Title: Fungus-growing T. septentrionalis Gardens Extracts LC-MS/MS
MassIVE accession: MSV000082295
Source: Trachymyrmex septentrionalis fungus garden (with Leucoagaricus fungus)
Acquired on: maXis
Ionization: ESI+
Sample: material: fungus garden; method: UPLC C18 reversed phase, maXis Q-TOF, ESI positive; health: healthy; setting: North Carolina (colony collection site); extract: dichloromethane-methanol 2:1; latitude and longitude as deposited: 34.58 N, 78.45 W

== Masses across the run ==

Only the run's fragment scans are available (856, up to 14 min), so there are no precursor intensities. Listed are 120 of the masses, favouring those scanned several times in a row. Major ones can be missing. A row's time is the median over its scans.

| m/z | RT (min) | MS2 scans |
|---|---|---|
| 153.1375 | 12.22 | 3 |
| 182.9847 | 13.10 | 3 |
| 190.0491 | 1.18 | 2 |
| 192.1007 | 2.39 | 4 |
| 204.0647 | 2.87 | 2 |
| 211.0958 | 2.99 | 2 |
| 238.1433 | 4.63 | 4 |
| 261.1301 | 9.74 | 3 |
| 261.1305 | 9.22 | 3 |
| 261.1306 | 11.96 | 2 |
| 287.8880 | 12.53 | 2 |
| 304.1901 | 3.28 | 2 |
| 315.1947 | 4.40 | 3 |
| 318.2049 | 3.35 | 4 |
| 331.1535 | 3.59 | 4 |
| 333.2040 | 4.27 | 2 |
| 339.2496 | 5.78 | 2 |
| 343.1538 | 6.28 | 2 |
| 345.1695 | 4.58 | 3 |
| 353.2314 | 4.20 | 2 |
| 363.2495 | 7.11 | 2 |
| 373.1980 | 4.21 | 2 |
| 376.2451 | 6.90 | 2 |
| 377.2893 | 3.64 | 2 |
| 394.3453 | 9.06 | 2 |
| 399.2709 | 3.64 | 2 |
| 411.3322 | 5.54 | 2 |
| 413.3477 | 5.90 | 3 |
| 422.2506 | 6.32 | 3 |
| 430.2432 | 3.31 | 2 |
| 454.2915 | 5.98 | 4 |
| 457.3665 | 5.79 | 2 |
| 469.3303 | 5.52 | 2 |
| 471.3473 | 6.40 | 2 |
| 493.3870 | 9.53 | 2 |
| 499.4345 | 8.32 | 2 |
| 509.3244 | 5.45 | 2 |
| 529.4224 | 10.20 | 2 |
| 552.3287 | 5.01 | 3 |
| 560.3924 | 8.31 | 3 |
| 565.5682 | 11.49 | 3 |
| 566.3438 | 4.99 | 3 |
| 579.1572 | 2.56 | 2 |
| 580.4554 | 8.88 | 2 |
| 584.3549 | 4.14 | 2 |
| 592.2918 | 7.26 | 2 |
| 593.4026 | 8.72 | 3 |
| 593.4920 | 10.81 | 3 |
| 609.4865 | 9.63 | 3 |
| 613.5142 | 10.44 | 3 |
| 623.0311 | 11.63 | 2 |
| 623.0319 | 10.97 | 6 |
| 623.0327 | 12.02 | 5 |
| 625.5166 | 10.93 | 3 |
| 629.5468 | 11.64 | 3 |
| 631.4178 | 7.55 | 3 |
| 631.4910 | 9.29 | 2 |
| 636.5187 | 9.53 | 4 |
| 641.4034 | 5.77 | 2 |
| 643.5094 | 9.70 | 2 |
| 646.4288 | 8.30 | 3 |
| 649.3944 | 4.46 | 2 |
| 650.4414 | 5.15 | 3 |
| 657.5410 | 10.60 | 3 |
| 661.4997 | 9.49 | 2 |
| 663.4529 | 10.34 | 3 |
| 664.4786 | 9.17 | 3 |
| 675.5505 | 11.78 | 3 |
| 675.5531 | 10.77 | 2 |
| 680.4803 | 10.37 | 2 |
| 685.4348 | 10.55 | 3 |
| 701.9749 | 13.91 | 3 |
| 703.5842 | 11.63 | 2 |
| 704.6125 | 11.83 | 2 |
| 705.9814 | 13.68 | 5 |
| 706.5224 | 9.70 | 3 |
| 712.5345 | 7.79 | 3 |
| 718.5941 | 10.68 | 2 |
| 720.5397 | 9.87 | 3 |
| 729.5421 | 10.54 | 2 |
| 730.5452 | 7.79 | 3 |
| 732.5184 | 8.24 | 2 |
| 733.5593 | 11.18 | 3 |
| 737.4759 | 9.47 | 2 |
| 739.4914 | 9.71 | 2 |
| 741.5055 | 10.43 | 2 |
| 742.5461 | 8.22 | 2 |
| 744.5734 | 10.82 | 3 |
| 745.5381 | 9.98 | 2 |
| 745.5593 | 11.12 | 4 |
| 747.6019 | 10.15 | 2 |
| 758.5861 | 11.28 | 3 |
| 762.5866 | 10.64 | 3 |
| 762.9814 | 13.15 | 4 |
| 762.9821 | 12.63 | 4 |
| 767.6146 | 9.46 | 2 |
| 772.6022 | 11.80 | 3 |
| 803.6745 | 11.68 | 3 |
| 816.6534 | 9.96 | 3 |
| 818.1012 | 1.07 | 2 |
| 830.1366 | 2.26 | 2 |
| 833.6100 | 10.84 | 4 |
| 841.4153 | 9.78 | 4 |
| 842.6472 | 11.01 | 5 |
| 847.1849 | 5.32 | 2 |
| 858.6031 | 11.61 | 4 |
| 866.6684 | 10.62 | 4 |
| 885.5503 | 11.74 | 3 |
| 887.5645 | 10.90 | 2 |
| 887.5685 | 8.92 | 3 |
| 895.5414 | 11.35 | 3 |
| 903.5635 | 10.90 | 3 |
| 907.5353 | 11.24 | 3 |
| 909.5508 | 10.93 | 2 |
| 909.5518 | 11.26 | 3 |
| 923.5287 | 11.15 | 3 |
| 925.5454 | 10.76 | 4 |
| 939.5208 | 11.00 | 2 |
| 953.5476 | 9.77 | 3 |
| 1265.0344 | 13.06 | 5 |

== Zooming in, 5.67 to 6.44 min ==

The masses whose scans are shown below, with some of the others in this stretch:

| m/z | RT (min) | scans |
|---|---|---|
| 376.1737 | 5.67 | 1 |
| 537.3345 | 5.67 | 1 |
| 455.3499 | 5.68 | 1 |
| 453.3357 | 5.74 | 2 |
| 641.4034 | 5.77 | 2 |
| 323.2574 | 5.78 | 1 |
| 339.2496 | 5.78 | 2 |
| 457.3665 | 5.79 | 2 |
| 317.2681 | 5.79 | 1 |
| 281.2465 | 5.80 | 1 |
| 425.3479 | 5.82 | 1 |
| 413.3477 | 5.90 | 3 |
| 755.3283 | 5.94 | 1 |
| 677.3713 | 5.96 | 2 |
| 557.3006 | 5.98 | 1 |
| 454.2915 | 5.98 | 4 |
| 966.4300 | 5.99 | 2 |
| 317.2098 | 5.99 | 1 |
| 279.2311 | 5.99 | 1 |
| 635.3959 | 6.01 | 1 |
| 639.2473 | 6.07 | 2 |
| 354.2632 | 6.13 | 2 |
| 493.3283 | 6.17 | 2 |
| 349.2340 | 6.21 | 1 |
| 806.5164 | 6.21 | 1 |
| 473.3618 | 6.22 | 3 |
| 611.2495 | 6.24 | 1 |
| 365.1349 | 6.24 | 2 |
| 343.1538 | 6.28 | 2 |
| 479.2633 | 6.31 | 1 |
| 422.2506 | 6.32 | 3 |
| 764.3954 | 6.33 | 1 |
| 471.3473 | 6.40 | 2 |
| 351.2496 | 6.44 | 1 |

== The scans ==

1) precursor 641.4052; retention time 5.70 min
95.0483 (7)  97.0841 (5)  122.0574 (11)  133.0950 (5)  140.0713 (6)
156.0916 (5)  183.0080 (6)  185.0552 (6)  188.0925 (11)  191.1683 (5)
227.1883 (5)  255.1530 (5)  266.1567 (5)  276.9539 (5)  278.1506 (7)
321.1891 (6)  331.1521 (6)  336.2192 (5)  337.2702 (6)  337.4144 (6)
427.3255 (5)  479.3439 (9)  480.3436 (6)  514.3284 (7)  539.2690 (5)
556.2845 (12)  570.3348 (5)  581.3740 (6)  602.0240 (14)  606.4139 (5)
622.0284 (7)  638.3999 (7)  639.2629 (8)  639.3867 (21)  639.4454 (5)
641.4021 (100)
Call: Tentative composition C36H58NaO8+. This scan alone may not settle the call.

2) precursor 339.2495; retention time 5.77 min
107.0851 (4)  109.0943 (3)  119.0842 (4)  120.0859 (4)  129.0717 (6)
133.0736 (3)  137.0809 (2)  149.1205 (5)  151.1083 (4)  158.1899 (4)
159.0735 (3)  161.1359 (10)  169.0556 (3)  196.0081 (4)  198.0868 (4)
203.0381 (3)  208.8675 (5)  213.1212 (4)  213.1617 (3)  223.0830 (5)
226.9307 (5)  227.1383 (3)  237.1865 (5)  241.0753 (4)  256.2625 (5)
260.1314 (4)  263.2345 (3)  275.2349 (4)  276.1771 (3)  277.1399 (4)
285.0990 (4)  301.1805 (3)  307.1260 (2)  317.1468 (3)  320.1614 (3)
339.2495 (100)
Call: Ion formula C18H36NaO4+; adduct and structure open. Another ion of the same compound would help confirm this.

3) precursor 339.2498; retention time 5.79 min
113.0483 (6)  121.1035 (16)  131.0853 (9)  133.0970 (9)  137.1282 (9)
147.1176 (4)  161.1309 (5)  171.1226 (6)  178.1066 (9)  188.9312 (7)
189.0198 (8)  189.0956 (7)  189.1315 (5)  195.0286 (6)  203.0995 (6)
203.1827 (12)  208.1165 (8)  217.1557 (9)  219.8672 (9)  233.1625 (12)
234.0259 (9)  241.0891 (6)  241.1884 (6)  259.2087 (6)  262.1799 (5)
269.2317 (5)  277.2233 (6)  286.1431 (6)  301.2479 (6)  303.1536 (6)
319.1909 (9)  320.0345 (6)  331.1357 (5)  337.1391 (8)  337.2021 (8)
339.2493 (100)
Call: Ion formula C18H36NaO4+; adduct and structure open. Another ion of the same compound would help confirm this.

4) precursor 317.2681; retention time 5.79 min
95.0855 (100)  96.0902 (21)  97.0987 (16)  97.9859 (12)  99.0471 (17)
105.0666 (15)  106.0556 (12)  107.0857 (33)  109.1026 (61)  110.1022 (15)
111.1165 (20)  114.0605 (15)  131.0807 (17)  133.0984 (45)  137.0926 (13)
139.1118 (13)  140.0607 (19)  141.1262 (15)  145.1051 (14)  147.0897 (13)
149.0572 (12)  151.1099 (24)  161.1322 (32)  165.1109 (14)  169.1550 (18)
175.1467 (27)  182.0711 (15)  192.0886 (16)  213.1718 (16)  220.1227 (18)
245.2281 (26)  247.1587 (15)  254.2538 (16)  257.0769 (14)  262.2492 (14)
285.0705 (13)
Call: Ion formula C18H37O4+; adduct and structure open. Some main peaks are unassigned, so the spectrum may be mixed.

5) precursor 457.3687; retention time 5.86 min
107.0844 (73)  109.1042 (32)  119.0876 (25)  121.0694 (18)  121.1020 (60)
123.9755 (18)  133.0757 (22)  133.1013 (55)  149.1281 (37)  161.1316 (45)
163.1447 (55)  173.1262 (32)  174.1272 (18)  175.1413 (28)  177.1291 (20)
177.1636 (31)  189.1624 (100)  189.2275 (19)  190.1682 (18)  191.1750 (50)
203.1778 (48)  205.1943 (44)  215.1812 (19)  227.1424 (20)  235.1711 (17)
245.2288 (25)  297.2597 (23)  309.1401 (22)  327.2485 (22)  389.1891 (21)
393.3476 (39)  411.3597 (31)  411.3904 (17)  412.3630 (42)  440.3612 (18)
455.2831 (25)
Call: Ion formula C30H49O3+; adduct and structure open. Some main peaks are unassigned, so the spectrum may be mixed.

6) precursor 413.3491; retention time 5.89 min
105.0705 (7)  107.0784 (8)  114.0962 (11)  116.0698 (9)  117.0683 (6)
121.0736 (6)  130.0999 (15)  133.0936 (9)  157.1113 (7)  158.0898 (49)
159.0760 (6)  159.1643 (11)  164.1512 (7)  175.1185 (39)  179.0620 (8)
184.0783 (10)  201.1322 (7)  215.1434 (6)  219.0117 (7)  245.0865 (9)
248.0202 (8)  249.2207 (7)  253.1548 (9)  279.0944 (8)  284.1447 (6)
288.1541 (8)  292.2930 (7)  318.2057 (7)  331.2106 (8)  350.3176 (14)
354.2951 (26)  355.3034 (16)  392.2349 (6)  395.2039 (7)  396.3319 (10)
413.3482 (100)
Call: Likely formula C22H44N4O3 ([M+H]+, ion C22H45N4O3+).

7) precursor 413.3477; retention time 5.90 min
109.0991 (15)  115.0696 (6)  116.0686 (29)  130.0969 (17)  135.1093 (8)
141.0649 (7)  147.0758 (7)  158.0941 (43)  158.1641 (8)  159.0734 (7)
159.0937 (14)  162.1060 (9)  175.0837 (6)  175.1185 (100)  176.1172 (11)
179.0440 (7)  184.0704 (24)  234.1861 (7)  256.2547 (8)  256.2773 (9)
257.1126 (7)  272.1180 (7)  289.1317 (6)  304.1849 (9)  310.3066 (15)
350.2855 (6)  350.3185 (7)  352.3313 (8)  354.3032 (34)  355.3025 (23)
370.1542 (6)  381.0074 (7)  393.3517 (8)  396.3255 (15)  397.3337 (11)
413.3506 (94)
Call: [M+H]+ of C22H44N4O3; a weak lead is C16:0 N-Acyl Arginine, CCCCCCCCCCCCCCCC(=O)NC(CCCN=C(N)N)C(=O)O or something close to it. Estimated probability 0.69.
Peak formulas, by exact mass:
  130.0969 C5H12N3O+
  141.0649 C6H9N2O2+
  147.0758 C5H11N2O3+
  158.1641 C8H20N3+
  175.0837 C5H11N4O3+
  175.1185 C6H15N4O2+
  176.1172 C10H14N3+
  184.0704 C7H10N3O3+
  350.3185 C21H40N3O+ (loss of CH5NO2)
  352.3313 C21H42N3O+ (loss of CH3NO2)
  354.3032 C21H40NO3+ (loss of CH5N3)
  396.3255 C22H42N3O3+ (loss of NH3)
  413.3506 C22H45N4O3+ (precursor)
Chance of each structure for C22H44N4O3 [M+H]+:
  C16:0 N-Acyl Arginine, CCCCCCCCCCCCCCCC(=O)NC(CCCN=C(N)N)C(=O)O 0.34
  CCCCCCCCCCCCCCCC(=O)N(CCCC(N)C(=O)O)C(=N)N 0.05
  other 0.61

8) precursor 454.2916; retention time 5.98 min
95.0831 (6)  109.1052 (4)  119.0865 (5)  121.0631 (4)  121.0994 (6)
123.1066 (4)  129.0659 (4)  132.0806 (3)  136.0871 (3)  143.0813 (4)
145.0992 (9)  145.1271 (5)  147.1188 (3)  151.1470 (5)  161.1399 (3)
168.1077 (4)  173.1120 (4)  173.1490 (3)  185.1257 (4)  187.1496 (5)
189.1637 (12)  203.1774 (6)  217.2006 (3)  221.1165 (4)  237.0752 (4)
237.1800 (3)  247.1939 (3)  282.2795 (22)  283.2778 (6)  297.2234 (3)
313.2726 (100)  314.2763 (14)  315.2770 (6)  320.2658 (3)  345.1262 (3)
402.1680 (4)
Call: Lipid: LPE 16:0 (C21H44NO7P, [M+H]+).
Peak formulas, by exact mass:
  119.0865 C9H11+
  187.1496 C14H19+
  189.1637 C14H21+
  282.2795 C18H36NO+ (loss of C3H9O6P)
  313.2726 C19H37O3+ (loss of C2H8NO4P)

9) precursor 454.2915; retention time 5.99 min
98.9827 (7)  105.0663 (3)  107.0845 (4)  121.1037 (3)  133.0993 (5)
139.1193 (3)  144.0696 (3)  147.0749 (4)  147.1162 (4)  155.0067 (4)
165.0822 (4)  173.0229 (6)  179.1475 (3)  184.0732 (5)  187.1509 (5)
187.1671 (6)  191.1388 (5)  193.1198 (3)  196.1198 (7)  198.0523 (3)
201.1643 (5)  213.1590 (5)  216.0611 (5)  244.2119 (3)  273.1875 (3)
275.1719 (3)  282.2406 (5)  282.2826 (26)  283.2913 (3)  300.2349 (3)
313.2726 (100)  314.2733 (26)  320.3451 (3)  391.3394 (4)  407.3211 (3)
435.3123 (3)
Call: lysophosphatidylethanolamine; LPE 16:0; C21H44NO7P; [M+H]+. Branching and the place of the chain on the backbone are not determined.
Peak formulas, by exact mass:
  107.0845 C8H11+
  147.1162 C11H15+
  201.1643 C15H21+
  313.2726 C19H37O3+ (loss of C2H8NO4P)

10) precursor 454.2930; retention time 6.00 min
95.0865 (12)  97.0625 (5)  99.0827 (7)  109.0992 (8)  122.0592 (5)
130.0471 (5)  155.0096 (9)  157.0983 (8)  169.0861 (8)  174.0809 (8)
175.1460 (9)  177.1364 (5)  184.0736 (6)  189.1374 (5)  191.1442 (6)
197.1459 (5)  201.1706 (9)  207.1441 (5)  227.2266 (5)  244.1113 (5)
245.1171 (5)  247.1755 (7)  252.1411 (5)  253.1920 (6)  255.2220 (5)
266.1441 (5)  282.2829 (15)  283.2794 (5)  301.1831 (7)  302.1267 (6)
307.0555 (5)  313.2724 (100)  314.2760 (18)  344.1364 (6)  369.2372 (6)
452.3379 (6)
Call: Ion formula C21H45NO7P+; adduct and structure open. Estimated probability 0.96. Likely class: Glycerophospholipids.
Peak formulas, by exact mass:
  95.0865 C7H11+
  122.0592 C7H8NO+
  155.0096 C3H8O5P+
  169.0861 C9H13O3+
  184.0736 C5H15NO4P+
  191.1442 C13H19O+
  245.1171 C15H17O3+
  253.1920 C12H30O3P+
  313.2724 C19H37O3+ (loss of C2H8NO4P)

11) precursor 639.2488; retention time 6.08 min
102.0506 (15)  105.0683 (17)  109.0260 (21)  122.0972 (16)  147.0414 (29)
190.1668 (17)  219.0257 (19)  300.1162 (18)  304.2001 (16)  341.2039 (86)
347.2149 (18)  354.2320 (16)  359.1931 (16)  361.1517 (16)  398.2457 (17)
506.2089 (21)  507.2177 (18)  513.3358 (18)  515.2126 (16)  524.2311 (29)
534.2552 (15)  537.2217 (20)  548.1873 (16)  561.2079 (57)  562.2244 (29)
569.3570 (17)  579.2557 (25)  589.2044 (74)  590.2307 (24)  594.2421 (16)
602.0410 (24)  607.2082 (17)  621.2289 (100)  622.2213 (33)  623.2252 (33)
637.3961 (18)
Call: Losses from the precursor: NH3 to 622.2213, C3H9NO2 to 548.1873. By mass alone: 122.0972 C8H12N+.

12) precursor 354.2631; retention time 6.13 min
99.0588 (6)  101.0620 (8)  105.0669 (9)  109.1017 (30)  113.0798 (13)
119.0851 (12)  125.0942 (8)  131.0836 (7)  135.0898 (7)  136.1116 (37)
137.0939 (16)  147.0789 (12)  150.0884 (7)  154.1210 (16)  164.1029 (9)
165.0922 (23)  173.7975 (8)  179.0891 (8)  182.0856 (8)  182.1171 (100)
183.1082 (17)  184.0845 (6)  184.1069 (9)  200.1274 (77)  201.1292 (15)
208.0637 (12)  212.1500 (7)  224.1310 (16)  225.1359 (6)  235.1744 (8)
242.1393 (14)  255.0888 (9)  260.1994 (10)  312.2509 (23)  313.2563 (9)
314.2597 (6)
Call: Ion formula C20H36NO4+; adduct and structure open. Estimated probability 0.97.
Peak formulas, by exact mass:
  109.1017 C8H13+
  119.0851 C9H11+
  136.1116 C9H14N+
  165.0922 C10H13O2+ (loss of C10H23NO2)
  182.1171 C10H16NO2+ (loss of C10H20O2)
  200.1274 C10H18NO3+ (loss of C10H18O)
  242.1393 C12H20NO4+ (loss of C8H16)
  260.1994 C17H26NO+

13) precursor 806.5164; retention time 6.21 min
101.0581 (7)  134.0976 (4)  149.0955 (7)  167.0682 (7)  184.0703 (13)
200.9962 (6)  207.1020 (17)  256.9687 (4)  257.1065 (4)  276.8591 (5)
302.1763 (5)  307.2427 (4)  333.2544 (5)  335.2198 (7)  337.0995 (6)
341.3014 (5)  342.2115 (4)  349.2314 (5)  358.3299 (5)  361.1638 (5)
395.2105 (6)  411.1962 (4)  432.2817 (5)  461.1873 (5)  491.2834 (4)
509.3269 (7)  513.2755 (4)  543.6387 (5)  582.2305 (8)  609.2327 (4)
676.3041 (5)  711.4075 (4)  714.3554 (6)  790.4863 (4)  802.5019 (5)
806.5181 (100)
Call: By mass alone: 134.0976 C9H12N+.

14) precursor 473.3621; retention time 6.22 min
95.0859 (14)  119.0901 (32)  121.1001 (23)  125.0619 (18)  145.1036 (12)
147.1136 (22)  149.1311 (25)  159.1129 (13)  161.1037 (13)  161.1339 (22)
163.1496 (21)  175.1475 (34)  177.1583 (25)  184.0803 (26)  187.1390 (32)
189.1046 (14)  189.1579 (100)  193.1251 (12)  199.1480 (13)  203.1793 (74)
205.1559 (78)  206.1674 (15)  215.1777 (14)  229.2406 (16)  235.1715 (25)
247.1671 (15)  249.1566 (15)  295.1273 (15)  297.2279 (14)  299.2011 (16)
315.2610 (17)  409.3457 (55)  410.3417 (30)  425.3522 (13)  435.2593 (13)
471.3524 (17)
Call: Ion formula C30H49O4+; adduct and structure open. Some main peaks are unassigned, so the spectrum may be mixed.

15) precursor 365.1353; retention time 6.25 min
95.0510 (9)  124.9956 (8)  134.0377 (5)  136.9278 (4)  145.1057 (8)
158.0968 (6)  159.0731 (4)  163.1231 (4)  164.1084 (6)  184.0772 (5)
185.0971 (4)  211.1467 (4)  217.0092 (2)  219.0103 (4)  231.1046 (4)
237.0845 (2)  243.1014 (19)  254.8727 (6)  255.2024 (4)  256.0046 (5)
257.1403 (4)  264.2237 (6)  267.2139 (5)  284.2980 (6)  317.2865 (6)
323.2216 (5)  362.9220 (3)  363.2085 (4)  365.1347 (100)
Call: Ion formula C20H22NaO5+; adduct and structure open. Another ion of the same compound would help confirm this.

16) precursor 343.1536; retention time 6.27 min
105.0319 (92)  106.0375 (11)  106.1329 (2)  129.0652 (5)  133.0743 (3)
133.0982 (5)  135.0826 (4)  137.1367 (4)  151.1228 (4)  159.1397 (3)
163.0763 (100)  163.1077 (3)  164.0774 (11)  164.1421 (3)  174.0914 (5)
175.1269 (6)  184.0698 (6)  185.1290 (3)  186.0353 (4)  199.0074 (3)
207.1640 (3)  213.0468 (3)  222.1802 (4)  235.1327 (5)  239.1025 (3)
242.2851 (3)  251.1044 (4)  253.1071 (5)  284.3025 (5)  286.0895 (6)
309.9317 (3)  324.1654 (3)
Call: Ion formula C20H23O5+; adduct and structure open. This scan alone may not settle the call. Some main peaks are unassigned, so the spectrum may be mixed.

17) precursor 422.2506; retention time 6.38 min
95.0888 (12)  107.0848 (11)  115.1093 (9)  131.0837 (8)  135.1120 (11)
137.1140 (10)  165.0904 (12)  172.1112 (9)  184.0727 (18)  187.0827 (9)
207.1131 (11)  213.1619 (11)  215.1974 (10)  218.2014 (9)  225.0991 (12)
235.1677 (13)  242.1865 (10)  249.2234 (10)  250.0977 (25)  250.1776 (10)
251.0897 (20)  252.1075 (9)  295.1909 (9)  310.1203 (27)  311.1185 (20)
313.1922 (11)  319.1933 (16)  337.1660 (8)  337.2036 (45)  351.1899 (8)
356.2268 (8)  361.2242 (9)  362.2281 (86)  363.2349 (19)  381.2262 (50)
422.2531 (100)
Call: Losses from the precursor: C2H4O2 to 362.2281, C6H12O6 to 242.1865. By mass alone: 135.1120 C5H15N2O2+.

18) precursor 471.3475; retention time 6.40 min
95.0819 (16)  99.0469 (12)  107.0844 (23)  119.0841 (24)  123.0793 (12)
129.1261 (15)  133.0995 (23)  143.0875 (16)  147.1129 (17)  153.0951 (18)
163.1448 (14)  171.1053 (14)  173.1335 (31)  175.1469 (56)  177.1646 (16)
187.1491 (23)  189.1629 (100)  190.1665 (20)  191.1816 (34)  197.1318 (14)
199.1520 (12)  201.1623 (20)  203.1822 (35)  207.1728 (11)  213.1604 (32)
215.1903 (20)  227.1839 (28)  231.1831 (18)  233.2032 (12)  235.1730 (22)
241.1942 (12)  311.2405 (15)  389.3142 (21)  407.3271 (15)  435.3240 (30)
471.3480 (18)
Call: Ion formula C30H47O4+; adduct and structure open. Some main peaks are unassigned, so the spectrum may be mixed.

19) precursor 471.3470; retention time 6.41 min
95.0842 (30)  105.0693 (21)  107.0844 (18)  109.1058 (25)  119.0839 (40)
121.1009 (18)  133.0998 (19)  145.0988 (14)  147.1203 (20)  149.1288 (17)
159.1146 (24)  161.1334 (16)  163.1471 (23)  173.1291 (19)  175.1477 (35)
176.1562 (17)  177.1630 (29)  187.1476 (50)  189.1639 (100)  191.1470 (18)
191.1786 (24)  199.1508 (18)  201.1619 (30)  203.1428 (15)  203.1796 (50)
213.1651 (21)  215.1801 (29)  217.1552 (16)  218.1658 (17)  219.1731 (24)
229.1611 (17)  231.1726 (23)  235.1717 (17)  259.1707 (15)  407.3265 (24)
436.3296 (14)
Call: Likely formula C30H46O4 ([M+H]+, ion C30H47O4+). Estimated probability 0.90.
Peak formulas, by exact mass:
  105.0693 C8H9+
  107.0844 C8H11+
  121.1009 C9H13+
  161.1334 C12H17+
  163.1471 C12H19+
  175.1477 C13H19+
  176.1562 C13H20+•
  177.1630 C13H21+
  187.1476 C14H19+
  189.1639 C14H21+
  191.1786 C14H23+
  203.1428 C14H19O+
  203.1796 C15H23+
  213.1651 C16H21+
  215.1801 C16H23+
  218.1658 C15H22O+•
  219.1731 C15H23O+
  259.1707 C17H23O2+

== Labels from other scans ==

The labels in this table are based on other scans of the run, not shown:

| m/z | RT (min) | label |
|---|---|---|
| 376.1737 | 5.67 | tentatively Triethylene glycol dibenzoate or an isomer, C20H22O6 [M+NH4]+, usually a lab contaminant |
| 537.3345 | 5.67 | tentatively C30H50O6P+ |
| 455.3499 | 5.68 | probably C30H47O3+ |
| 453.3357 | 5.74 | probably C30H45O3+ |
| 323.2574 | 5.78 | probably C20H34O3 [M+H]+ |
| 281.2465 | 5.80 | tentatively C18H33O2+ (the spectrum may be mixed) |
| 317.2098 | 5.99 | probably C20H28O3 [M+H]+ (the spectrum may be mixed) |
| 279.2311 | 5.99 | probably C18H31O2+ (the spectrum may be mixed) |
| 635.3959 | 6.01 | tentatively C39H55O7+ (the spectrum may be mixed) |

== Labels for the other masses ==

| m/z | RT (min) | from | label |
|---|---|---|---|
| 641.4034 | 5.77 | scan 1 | tentatively C36H58NaO8+ |
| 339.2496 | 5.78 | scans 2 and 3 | probably C18H36NaO4+ |
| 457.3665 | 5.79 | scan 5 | probably C30H49O3+ (the spectrum may be mixed) |
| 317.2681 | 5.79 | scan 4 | probably C18H37O4+ (the spectrum may be mixed) |
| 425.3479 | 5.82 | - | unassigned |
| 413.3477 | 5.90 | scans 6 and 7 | tentatively C16:0 N-Acyl Arginine or an isomer, C22H44N4O3 [M+H]+ |
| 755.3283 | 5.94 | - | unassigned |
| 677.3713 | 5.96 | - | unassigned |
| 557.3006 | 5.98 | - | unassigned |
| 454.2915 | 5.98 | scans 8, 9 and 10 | LPE 16:0, C21H44NO7P [M+H]+ |
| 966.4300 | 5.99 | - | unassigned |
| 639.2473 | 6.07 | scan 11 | unassigned |
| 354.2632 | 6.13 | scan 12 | C20H36NO4+ |
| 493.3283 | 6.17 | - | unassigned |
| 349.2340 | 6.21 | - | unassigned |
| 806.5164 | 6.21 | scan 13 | unassigned |
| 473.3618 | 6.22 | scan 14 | probably C30H49O4+ (the spectrum may be mixed) |
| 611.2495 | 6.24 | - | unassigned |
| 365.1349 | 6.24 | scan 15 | probably C20H22NaO5+ |
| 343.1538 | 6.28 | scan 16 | probably C20H23O5+ (the spectrum may be mixed) |
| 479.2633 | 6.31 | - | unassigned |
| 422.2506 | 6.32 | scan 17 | unassigned |
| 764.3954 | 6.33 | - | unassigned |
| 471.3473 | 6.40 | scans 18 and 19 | probably C30H46O4 [M+H]+ |
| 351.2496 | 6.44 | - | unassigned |